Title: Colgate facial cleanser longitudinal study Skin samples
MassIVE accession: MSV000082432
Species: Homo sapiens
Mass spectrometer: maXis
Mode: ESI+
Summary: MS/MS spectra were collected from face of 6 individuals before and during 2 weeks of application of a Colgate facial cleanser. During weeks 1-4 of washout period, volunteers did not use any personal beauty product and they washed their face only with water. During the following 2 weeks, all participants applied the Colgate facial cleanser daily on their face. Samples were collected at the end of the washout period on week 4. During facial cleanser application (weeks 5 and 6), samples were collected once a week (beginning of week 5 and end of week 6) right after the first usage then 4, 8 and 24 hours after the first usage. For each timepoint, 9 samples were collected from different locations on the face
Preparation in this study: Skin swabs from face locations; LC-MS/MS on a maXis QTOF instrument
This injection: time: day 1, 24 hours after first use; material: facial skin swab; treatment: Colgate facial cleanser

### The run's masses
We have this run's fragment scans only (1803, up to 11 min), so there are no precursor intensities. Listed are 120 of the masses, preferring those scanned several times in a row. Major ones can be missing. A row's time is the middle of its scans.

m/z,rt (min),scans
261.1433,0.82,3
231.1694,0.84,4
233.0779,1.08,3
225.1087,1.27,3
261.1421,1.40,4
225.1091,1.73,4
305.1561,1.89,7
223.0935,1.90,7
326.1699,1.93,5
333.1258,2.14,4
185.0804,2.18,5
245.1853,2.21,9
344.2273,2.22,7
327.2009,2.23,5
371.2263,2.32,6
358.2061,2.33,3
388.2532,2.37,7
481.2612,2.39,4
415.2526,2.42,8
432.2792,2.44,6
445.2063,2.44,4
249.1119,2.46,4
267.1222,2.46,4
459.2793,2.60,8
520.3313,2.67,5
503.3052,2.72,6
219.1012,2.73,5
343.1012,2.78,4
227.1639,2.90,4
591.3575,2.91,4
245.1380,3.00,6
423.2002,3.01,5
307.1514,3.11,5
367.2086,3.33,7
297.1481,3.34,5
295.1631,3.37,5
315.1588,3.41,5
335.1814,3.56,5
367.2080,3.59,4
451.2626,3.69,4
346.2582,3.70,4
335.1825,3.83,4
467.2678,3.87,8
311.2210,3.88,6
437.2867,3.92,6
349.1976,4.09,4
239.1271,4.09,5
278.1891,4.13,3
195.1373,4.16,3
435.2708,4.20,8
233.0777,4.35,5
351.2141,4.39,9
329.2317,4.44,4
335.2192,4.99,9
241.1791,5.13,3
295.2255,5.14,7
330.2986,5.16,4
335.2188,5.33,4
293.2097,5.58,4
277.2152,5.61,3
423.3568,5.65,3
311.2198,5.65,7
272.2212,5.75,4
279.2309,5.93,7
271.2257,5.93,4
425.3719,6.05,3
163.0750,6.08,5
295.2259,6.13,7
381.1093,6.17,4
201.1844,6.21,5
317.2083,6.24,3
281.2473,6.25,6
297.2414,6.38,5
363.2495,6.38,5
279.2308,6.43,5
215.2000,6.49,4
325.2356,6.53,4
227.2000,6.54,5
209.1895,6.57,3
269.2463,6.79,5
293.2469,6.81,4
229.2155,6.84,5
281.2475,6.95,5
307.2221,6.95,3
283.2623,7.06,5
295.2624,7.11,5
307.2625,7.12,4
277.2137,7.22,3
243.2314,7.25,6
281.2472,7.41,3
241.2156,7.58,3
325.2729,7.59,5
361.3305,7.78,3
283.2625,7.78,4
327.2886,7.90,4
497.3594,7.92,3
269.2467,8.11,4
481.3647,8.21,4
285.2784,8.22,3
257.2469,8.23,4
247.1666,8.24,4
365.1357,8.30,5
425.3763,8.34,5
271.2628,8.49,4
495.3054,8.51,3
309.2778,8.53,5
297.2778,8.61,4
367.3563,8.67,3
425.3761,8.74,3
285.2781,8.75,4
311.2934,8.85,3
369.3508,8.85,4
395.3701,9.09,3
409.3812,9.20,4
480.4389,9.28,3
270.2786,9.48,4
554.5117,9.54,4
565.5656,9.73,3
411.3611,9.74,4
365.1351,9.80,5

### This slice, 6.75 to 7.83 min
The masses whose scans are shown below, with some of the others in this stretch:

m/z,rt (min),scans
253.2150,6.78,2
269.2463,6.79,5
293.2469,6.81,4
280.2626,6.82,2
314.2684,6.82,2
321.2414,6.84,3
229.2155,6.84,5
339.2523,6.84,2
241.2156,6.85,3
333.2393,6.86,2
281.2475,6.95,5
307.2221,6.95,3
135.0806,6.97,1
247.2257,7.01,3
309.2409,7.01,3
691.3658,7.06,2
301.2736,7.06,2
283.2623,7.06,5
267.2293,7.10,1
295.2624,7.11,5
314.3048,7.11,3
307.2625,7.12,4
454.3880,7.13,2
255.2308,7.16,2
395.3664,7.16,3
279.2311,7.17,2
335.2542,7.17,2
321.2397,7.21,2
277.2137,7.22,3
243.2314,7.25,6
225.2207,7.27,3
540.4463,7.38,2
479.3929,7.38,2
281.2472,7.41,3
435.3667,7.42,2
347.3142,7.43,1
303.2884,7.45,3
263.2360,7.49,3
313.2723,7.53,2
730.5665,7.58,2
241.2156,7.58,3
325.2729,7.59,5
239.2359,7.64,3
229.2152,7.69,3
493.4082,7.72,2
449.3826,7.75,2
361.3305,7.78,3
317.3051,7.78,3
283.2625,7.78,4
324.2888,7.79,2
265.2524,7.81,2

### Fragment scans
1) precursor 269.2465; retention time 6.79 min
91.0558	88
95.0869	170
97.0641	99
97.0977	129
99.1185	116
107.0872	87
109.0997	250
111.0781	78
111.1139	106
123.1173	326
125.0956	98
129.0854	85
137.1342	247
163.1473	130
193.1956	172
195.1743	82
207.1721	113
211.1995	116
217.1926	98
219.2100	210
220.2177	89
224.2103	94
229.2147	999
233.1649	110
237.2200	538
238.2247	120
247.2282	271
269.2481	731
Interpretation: Ion formula C17H33O2+; adduct and structure open. (p = 0.98).
Peak assignments:
- 97.0641: C6H9O+ (loss of C11H24O)
- 109.0997: C8H13+ (loss of C9H20O2)
- 123.1173: C9H15+ (loss of C8H18O2)
- 125.0956: C8H13O+ (loss of C9H20O)
- 193.1956: C14H25+ (loss of C3H8O2)
- 195.1743: C13H23O+ (loss of C4H10O)
- 219.2100: C16H27+
- 229.2147: C14H29O2+ (loss of C3H4)
- 237.2200: C16H29O+ (loss of CH4O)
- 269.2481: precursor

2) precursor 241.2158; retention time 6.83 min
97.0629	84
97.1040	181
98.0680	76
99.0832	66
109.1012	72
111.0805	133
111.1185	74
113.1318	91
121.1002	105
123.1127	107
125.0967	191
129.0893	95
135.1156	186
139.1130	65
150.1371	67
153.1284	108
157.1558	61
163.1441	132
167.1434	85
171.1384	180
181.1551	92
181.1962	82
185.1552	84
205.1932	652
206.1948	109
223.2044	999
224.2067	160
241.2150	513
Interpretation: Likely formula C15H28O2 ([M+H]+, ion C15H29O2+). (p = 0.92).
Peak assignments:
- 109.1012: C8H13+ (loss of C7H16O2)
- 111.0805: C7H11O+ (loss of C8H18O)
- 113.1318: C8H17+ (loss of C7H12O2)
- 121.1002: C9H13+
- 125.0967: C8H13O+ (loss of C7H16O)
- 153.1284: C10H17O+ (loss of C5H12O)
- 167.1434: C11H19O+ (loss of C4H10O)
- 171.1384: C10H19O2+ (loss of C5H10)
- 181.1962: C13H25+ (loss of C2H4O2)
- 205.1932: C15H25+ (loss of 2 H2O)
- 223.2044: C15H27O+ (loss of H2O)
- 241.2150: precursor

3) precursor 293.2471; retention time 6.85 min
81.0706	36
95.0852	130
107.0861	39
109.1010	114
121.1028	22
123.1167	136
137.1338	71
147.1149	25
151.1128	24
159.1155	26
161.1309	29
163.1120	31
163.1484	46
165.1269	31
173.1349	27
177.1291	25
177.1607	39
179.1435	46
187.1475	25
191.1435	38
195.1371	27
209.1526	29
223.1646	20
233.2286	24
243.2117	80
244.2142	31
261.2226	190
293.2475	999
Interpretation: Likely formula C19H32O2 ([M+H]+, ion C19H33O2+). (p = 0.85). Class: Fatty Acyls.
Peak assignments:
- 81.0706: C6H9+
- 95.0852: C7H11+ (loss of C12H22O2)
- 107.0861: C8H11+ (loss of C11H22O2)
- 109.1010: C8H13+ (loss of C11H20O2)
- 123.1167: C9H15+ (loss of C10H18O2)
- 151.1128: C10H15O+ (loss of C9H18O)
- 159.1155: C12H15+
- 161.1309: C12H17+ (loss of C7H16O2)
- 163.1120: C11H15O+ (loss of C8H18O)
- 163.1484: C12H19+ (loss of C7H14O2)
- 165.1269: C11H17O+ (loss of C8H16O)
- 179.1435: C12H19O+ (loss of C7H14O)
- 191.1435: C13H19O+ (loss of C6H14O)
- 195.1371: C12H19O2+ (loss of C7H14)
- 209.1526: C13H21O2+ (loss of C6H12)
- 243.2117: C18H27+
- 261.2226: C18H29O+ (loss of CH4O)
- 293.2475: precursor

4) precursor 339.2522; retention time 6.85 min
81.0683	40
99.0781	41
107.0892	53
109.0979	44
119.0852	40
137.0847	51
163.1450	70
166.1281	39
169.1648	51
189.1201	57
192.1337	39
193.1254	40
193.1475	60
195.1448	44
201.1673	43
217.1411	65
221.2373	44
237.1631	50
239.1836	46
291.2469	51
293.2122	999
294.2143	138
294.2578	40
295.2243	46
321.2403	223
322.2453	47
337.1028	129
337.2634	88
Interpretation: Likely formula C20H34O4 ([M+H]+, ion C20H35O4+). (p = 0.91).
Peak assignments:
- 119.0852: C9H11+
- 237.1631: C18H21+
- 293.2122: C18H29O3+ (loss of C2H6O)
- 295.2243: C18H31O3+ (loss of C2H4O)
- 321.2403: C20H33O3+ (loss of H2O)

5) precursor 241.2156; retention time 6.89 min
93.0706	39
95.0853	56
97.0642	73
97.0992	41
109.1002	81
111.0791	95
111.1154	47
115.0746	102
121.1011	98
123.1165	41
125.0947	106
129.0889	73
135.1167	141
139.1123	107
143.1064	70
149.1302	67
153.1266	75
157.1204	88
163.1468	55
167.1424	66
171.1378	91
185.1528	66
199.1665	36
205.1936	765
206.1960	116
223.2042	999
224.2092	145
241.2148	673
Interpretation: Ion formula C15H29O2+; adduct and structure open. Possibly formed in the source. (p = 1.00).
Peak assignments:
- 95.0853: C7H11+ (loss of C8H18O2)
- 97.0642: C6H9O+ (loss of C9H20O)
- 109.1002: C8H13+ (loss of C7H16O2)
- 111.0791: C7H11O+ (loss of C8H18O)
- 111.1154: C8H15+ (loss of C7H14O2)
- 115.0746: C6H11O2+ (loss of C9H18)
- 121.1011: C9H13+
- 123.1165: C9H15+ (loss of C6H14O2)
- 125.0947: C8H13O+ (loss of C7H16O)
- 139.1123: C9H15O+ (loss of C6H14O)
- 143.1064: C8H15O2+ (loss of C7H14)
- 153.1266: C10H17O+ (loss of C5H12O)
- 163.1468: C12H19+
- 167.1424: C11H19O+ (loss of C4H10O)
- 171.1378: C10H19O2+ (loss of C5H10)
- 185.1528: C11H21O2+ (loss of C4H8)
- 205.1936: C15H25+ (loss of 2 H2O)
- 223.2042: C15H27O+ (loss of H2O)
- 241.2148: precursor

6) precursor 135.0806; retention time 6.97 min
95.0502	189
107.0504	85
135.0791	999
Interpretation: Ion formula C9H11O+; adduct and structure open. (p = 0.98).
Peak assignments:
- 95.0502: C6H7O+ (loss of C3H4)
- 135.0791: precursor

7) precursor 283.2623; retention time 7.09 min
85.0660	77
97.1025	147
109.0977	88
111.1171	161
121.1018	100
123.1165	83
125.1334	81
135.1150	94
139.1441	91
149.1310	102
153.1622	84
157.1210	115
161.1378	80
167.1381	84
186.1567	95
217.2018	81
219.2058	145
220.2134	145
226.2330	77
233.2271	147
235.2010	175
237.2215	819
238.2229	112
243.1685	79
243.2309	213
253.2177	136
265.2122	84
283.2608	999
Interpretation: Ion formula C18H35O2+; adduct and structure open. (p = 0.93).
Peak assignments:
- 111.1171: C8H15+ (loss of C10H20O2)
- 121.1018: C9H13+
- 123.1165: C9H15+ (loss of C9H20O2)
- 125.1334: C9H17+ (loss of C9H18O2)
- 149.1310: C11H17+
- 157.1210: C9H17O2+ (loss of C9H18)
- 233.2271: C17H29+
- 237.2215: C16H29O+ (loss of C2H6O)
- 243.2309: C15H31O2+ (loss of C3H4)
- 253.2177: C16H29O2+ (loss of C2H6)
- 283.2608: precursor

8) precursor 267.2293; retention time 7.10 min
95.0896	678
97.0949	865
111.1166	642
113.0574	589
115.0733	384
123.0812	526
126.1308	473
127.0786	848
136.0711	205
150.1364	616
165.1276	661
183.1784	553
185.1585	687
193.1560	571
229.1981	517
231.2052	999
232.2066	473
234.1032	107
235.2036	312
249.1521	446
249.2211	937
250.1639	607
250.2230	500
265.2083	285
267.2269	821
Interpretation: Ion formula C17H31O2+; adduct and structure open. This scan alone may not settle the call. Much of the strong signal is not assigned to this ion.

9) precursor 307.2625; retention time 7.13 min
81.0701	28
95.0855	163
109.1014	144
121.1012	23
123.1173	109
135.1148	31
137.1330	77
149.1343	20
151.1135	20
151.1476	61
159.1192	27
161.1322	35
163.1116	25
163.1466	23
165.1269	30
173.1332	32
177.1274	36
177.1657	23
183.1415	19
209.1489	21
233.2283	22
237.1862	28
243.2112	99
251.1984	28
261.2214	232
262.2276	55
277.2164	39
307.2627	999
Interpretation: FA 18:3 ethyl ester, C20H34O2, [M+H]+ (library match). Double-bond position and branching are not determined. Class: fatty acid ester.
Peak assignments:
- 81.0701: C6H9+
- 95.0855: C7H11+
- 109.1014: C8H13+ (loss of C12H22O2)
- 121.1012: C9H13+ (loss of C11H22O2)
- 123.1173: C9H15+ (loss of C11H20O2)
- 137.1330: C10H17+ (loss of C10H18O2)
- 151.1476: C11H19+ (loss of C9H16O2)
- 161.1322: C12H17+ (loss of C8H18O2)
- 163.1116: C11H15O+ (loss of C9H20O)
- 163.1466: C12H19+ (loss of C8H16O2)
- 165.1269: C11H17O+ (loss of C9H18O)
- 177.1274: C12H17O+ (loss of C8H18O)
- 237.1862: C15H25O2+ (loss of C5H10)
- 243.2112: C18H27+
- 251.1984: C16H27O2+ (loss of C4H8)
- 261.2214: C18H29O+ (loss of C2H6O)
- 307.2627: precursor

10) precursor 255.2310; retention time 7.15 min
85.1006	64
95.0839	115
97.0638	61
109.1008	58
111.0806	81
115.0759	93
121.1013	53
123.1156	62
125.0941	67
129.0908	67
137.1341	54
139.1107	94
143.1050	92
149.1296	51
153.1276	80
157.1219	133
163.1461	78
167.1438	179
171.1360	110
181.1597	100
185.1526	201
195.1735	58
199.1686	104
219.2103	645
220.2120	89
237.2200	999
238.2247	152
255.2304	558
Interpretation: Ion formula C16H31O2+; adduct and structure open. (p = 1.00).
Peak assignments:
- 85.1006: C6H13+ (loss of C10H18O2)
- 97.0638: C6H9O+ (loss of C10H22O)
- 109.1008: C8H13+ (loss of C8H18O2)
- 111.0806: C7H11O+ (loss of C9H20O)
- 115.0759: C6H11O2+ (loss of C10H20)
- 121.1013: C9H13+
- 123.1156: C9H15+ (loss of C7H16O2)
- 129.0908: C7H13O2+ (loss of C9H18)
- 139.1107: C9H15O+ (loss of C7H16O)
- 153.1276: C10H17O+ (loss of C6H14O)
- 157.1219: C9H17O2+ (loss of C7H14)
- 167.1438: C11H19O+ (loss of C5H12O)
- 181.1597: C12H21O+ (loss of C4H10O)
- 185.1526: C11H21O2+ (loss of C5H10)
- 195.1735: C13H23O+ (loss of C3H8O)
- 199.1686: C12H23O2+ (loss of C4H8)
- 219.2103: C16H27+ (loss of 2 H2O)
- 237.2200: C16H29O+ (loss of H2O)
- 255.2304: precursor

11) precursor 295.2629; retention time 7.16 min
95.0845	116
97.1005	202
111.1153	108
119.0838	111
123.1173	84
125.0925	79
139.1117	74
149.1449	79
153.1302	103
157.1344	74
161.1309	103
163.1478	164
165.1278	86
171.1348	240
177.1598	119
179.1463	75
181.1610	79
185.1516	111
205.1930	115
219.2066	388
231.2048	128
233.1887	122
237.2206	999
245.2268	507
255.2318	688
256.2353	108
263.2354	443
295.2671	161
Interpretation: Ion formula C19H35O2+; adduct and structure open. (p = 1.00).
Peak assignments:
- 95.0845: C7H11+
- 97.1005: C7H13+ (loss of C12H22O2)
- 123.1173: C9H15+ (loss of C10H20O2)
- 139.1117: C9H15O+ (loss of C10H20O)
- 161.1309: C12H17+
- 163.1478: C12H19+ (loss of C7H16O2)
- 165.1278: C11H17O+ (loss of C8H18O)
- 205.1930: C15H25+ (loss of C4H10O2)
- 233.1887: C16H25O+
- 237.2206: C16H29O+ (loss of C3H6O)
- 245.2268: C18H29+
- 255.2318: C16H31O2+ (loss of C3H4)
- 263.2354: C18H31O+ (loss of CH4O)

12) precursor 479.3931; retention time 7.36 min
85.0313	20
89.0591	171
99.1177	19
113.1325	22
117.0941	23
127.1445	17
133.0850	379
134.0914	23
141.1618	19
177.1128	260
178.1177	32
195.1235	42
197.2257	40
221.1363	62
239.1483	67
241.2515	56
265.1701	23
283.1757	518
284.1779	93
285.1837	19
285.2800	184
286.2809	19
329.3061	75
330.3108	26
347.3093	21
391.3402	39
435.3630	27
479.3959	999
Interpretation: Likely formula C26H54O7 ([M+H]+, ion C26H55O7+). (p = 0.98). Class: Organooxygen compounds.
Peak assignments:
- 113.1325: C8H17+
- 195.1235: C8H19O5+
- 197.2257: C14H29+
- 239.1483: C10H23O6+
- 241.2515: C16H33O+
- 283.1757: C12H27O7+ (loss of C14H28)
- 285.2800: C18H37O2+ (loss of C8H18O5)
- 329.3061: C20H41O3+ (loss of C6H14O4)
- 391.3402: C22H47O5+ (loss of C4H8O2)
- 479.3959: precursor
Ranked candidates for C26H54O7 [M+H]+:
- 3,6,9,12,15,18-Hexaoxadotriacontan-1-ol, CCCCCCCCCCCCCCOCCOCCOCCOCCOCCOCCO: 47%
- other: 53%

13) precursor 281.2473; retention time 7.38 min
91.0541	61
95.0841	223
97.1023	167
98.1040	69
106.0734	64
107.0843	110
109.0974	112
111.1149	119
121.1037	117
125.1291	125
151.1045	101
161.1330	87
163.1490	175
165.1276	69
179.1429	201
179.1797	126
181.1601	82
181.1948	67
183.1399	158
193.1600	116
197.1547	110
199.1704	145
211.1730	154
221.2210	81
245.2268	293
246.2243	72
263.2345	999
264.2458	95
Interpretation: Ion formula C18H33O2+; adduct and structure open. (p = 1.00).
Peak assignments:
- 91.0541: C7H7+
- 95.0841: C7H11+ (loss of C11H22O2)
- 97.1023: C7H13+ (loss of C11H20O2)
- 107.0843: C8H11+ (loss of C10H22O2)
- 163.1490: C12H19+ (loss of C6H14O2)
- 165.1276: C11H17O+ (loss of C7H16O)
- 179.1429: C12H19O+ (loss of C6H14O)
- 179.1797: C13H23+ (loss of C5H10O2)
- 181.1948: C13H25+ (loss of C5H8O2)
- 197.1547: C12H21O2+ (loss of C6H12)
- 199.1704: C12H23O2+ (loss of C6H10)
- 245.2268: C18H29+ (loss of 2 H2O)
- 263.2345: C18H31O+ (loss of H2O)

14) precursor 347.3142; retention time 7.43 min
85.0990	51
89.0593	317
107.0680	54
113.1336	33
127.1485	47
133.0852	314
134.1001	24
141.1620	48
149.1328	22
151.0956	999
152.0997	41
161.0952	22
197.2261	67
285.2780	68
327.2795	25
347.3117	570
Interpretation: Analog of Triethylene Glycol Monododecyl Ether (CCCCCCCCCCCCOCCOCCOCCO); mass difference +28.0313, +C2H4. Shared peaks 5, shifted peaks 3. That gives C20H42O4 ([M+H]+). Reads as C2H4 more (chain two carbons longer, or two methyls). The formula is firmer than the structure.
Peak assignments:
- 113.1336: C8H17+
- 127.1485: C9H19+
- 151.0956: C6H15O4+ (loss of C14H28)
- 347.3117: precursor

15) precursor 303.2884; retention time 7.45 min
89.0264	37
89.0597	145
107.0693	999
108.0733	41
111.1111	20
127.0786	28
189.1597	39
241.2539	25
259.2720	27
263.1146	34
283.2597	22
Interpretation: Likely formula C18H38O3 ([M+H]+, ion C18H39O3+). (p = 0.95).
Peak assignments:
- 107.0693: C4H11O3+ (loss of C14H28)
Ranked candidates for C18H38O3 [M+H]+:
- 2-(2-tetradecoxyethoxy)ethanol, CCCCCCCCCCCCCCOCCOCCO: 52%
- other: 48%

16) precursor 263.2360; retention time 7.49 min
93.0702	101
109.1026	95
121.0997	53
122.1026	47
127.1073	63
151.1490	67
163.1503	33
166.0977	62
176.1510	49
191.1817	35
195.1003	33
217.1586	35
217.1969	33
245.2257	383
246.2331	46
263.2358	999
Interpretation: Ion formula C18H31O+; adduct and structure open. (p = 0.99).
Peak assignments:
- 93.0702: C7H9+ (loss of C11H22O)
- 121.0997: C9H13+ (loss of C9H18O)
- 151.1490: C11H19+ (loss of C7H12O)
- 245.2257: C18H29+ (loss of H2O)
- 263.2358: precursor

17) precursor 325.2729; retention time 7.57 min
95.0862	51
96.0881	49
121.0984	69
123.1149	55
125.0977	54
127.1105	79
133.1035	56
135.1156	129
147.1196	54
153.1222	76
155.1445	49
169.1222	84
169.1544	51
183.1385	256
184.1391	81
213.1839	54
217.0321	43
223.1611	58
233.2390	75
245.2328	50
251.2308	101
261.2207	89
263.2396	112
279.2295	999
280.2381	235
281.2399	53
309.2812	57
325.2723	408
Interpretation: Ion formula C20H37O3+; adduct and structure open. (p = 0.96).
Peak assignments:
- 95.0862: C7H11+
- 127.1105: C8H15O+ (loss of C12H22O2)
- 135.1156: C10H15+ (loss of C10H22O3)
- 169.1222: C10H17O2+ (loss of C10H20O)
- 183.1385: C11H19O2+ (loss of C9H18O)
- 213.1839: C13H25O2+ (loss of C7H12O)
- 261.2207: C18H29O+
- 279.2295: C18H31O2+ (loss of C2H6O)
- 325.2723: precursor

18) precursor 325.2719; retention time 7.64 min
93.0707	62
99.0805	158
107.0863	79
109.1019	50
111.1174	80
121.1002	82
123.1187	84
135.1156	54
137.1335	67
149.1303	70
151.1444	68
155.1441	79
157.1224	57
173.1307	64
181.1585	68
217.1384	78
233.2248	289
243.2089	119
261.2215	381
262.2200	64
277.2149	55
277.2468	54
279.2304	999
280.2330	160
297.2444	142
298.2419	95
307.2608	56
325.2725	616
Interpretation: Likely formula C20H36O3 ([M+H]+, ion C20H37O3+). (p = 0.91). Class: Fatty Acyls.
Peak assignments:
- 93.0707: C7H9+
- 99.0805: C6H11O+
- 107.0863: C8H11+
- 109.1019: C8H13+
- 111.1174: C8H15+
- 121.1002: C9H13+
- 135.1156: C10H15+ (loss of C10H22O3)
- 137.1335: C10H17+ (loss of C10H20O3)
- 155.1441: C10H19O+ (loss of C10H18O2)
- 157.1224: C9H17O2+ (loss of C11H20O)
- 181.1585: C12H21O+ (loss of C8H16O2)
- 233.2248: C17H29+ (loss of C3H8O3)
- 243.2089: C18H27+
- 261.2215: C18H29O+
- 277.2149: C18H29O2+
- 279.2304: C18H31O2+ (loss of C2H6O)
- 297.2444: C18H33O3+ (loss of C2H4)
- 307.2608: C20H35O2+ (loss of H2O)
- 325.2725: precursor

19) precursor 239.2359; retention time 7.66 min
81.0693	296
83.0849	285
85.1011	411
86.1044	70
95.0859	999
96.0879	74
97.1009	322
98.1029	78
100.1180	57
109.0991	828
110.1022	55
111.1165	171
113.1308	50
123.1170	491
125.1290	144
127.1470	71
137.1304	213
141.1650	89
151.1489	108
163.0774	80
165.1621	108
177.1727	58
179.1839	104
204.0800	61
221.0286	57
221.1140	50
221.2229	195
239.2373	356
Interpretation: Ion formula C16H31O+; adduct and structure open. (p = 1.00). Class: Fatty Acyls.
Peak assignments:
- 81.0693: C6H9+ (loss of C10H22O)
- 83.0849: C6H11+ (loss of C10H20O)
- 85.1011: C6H13+ (loss of C10H18O)
- 95.0859: C7H11+ (loss of C9H20O)
- 97.1009: C7H13+ (loss of C9H18O)
- 111.1165: C8H15+ (loss of C8H16O)
- 123.1170: C9H15+ (loss of C7H16O)
- 127.1470: C9H19+ (loss of C7H12O)
- 151.1489: C11H19+ (loss of C5H12O)
- 165.1621: C12H21+ (loss of C4H10O)
- 239.2373: precursor

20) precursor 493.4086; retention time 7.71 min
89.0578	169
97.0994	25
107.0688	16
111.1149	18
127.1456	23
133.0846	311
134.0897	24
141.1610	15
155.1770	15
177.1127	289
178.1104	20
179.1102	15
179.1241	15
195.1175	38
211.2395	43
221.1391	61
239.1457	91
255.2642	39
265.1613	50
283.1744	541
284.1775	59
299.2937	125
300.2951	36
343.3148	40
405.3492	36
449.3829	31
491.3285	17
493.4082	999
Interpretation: Likely formula C27H56O7 ([M+H]+, ion C27H57O7+). (p = 0.99). Class: Organooxygen compounds.
Peak assignments:
- 283.1744: C12H27O7+
- 299.2937: C19H39O2+ (loss of C8H18O5)
- 449.3829: C25H53O6+ (loss of C2H4O)
- 493.4082: precursor
Ranked candidates for C27H56O7 [M+H]+:
- CCCCCCCCCCCCCCCOCCOCCOCCOCCOCCOCCO: 45%
- CC(C)CCCC(C)CCCC(C)CCOCCOCCOCCOCCOCCOCCO: 4%
- other: 51%

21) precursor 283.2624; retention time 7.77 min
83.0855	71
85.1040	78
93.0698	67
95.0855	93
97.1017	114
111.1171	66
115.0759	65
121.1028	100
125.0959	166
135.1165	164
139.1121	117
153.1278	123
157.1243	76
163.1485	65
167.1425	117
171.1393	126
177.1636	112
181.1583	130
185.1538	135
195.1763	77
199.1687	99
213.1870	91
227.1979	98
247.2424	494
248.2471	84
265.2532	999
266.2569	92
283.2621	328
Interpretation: Ion formula C18H35O2+; adduct and structure open. (p = 1.00).
Peak assignments:
- 83.0855: C6H11+
- 93.0698: C7H9+
- 95.0855: C7H11+ (loss of C11H24O2)
- 97.1017: C7H13+ (loss of C11H22O2)
- 111.1171: C8H15+ (loss of C10H20O2)
- 115.0759: C6H11O2+ (loss of C12H24)
- 125.0959: C8H13O+ (loss of C10H22O)
- 135.1165: C10H15+
- 139.1121: C9H15O+ (loss of C9H20O)
- 153.1278: C10H17O+ (loss of C8H18O)
- 167.1425: C11H19O+ (loss of C7H16O)
- 181.1583: C12H21O+ (loss of C6H14O)
- 185.1538: C11H21O2+ (loss of C7H14)
- 199.1687: C12H23O2+ (loss of C6H12)
- 247.2424: C18H31+ (loss of 2 H2O)
- 265.2532: C18H33O+ (loss of H2O)
- 283.2621: precursor

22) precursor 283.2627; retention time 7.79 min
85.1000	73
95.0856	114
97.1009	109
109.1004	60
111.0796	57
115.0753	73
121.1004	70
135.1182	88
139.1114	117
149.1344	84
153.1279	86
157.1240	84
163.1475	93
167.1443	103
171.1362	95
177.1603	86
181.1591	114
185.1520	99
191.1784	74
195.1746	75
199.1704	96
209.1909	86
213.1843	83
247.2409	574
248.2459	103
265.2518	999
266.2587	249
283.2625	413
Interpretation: Ion formula C18H35O2+; adduct and structure open. (p = 1.00).
Peak assignments:
- 85.1000: C6H13+ (loss of C12H22O2)
- 95.0856: C7H11+ (loss of C11H24O2)
- 97.1009: C7H13+ (loss of C11H22O2)
- 109.1004: C8H13+ (loss of C10H22O2)
- 111.0796: C7H11O+ (loss of C11H24O)
- 115.0753: C6H11O2+ (loss of C12H24)
- 121.1004: C9H13+
- 139.1114: C9H15O+ (loss of C9H20O)
- 153.1279: C10H17O+ (loss of C8H18O)
- 181.1591: C12H21O+ (loss of C6H14O)
- 185.1520: C11H21O2+ (loss of C7H14)
- 195.1746: C13H23O+ (loss of C5H12O)
- 199.1704: C12H23O2+ (loss of C6H12)
- 209.1909: C14H25O+ (loss of C4H10O)
- 213.1843: C13H25O2+ (loss of C5H10)
- 247.2409: C18H31+ (loss of 2 H2O)
- 265.2518: C18H33O+ (loss of H2O)
- 283.2625: precursor

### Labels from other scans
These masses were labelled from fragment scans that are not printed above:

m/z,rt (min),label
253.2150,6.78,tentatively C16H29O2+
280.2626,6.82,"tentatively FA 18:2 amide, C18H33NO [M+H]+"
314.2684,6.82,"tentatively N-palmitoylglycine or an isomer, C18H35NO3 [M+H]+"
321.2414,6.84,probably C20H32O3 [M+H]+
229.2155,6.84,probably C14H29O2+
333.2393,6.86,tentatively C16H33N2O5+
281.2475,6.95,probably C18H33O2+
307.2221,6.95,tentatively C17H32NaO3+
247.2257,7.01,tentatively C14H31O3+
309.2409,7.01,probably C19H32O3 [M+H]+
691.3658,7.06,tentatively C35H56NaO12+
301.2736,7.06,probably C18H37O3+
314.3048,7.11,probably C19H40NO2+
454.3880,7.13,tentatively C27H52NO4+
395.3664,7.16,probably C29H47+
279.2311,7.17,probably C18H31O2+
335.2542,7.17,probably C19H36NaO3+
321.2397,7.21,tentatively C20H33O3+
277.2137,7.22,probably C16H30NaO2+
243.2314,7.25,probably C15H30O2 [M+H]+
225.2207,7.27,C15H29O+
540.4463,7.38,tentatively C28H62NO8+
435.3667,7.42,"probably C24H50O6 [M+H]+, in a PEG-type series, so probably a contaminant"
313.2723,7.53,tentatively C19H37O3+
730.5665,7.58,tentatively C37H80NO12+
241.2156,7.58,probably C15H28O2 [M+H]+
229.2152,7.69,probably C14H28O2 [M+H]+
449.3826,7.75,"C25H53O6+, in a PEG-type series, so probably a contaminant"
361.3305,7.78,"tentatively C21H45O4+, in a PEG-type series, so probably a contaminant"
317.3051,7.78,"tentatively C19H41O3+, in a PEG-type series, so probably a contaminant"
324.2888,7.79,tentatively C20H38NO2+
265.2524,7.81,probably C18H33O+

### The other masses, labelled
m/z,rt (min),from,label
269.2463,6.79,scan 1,C17H33O2+
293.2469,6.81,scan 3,probably C19H32O2 [M+H]+
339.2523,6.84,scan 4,probably C20H34O4 [M+H]+
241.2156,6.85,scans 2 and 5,probably C15H28O2 [M+H]+
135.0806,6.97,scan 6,C9H11O+
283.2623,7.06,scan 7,C18H35O2+
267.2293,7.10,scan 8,probably C17H31O2+ (the spectrum may be mixed)
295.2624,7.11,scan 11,C19H35O2+
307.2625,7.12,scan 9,"putatively FA 18:3 ethyl ester, C20H34O2 [M+H]+"
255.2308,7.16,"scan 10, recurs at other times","C16H31O2+ (perhaps background, or a peak's tail)"
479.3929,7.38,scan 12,"probably C26H54O7 [M+H]+, in a PEG-type series, so probably a contaminant"
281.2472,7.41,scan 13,C18H33O2+
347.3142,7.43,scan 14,probably C20H42O4 [M+H]+
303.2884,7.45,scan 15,probably C18H38O3 [M+H]+
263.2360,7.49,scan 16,C18H31O+
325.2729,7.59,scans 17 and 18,probably C20H36O3 [M+H]+
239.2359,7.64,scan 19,C16H31O+
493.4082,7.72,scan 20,"probably C27H56O7 [M+H]+, in a PEG-type series, so probably a contaminant"
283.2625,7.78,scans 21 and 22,C18H35O2+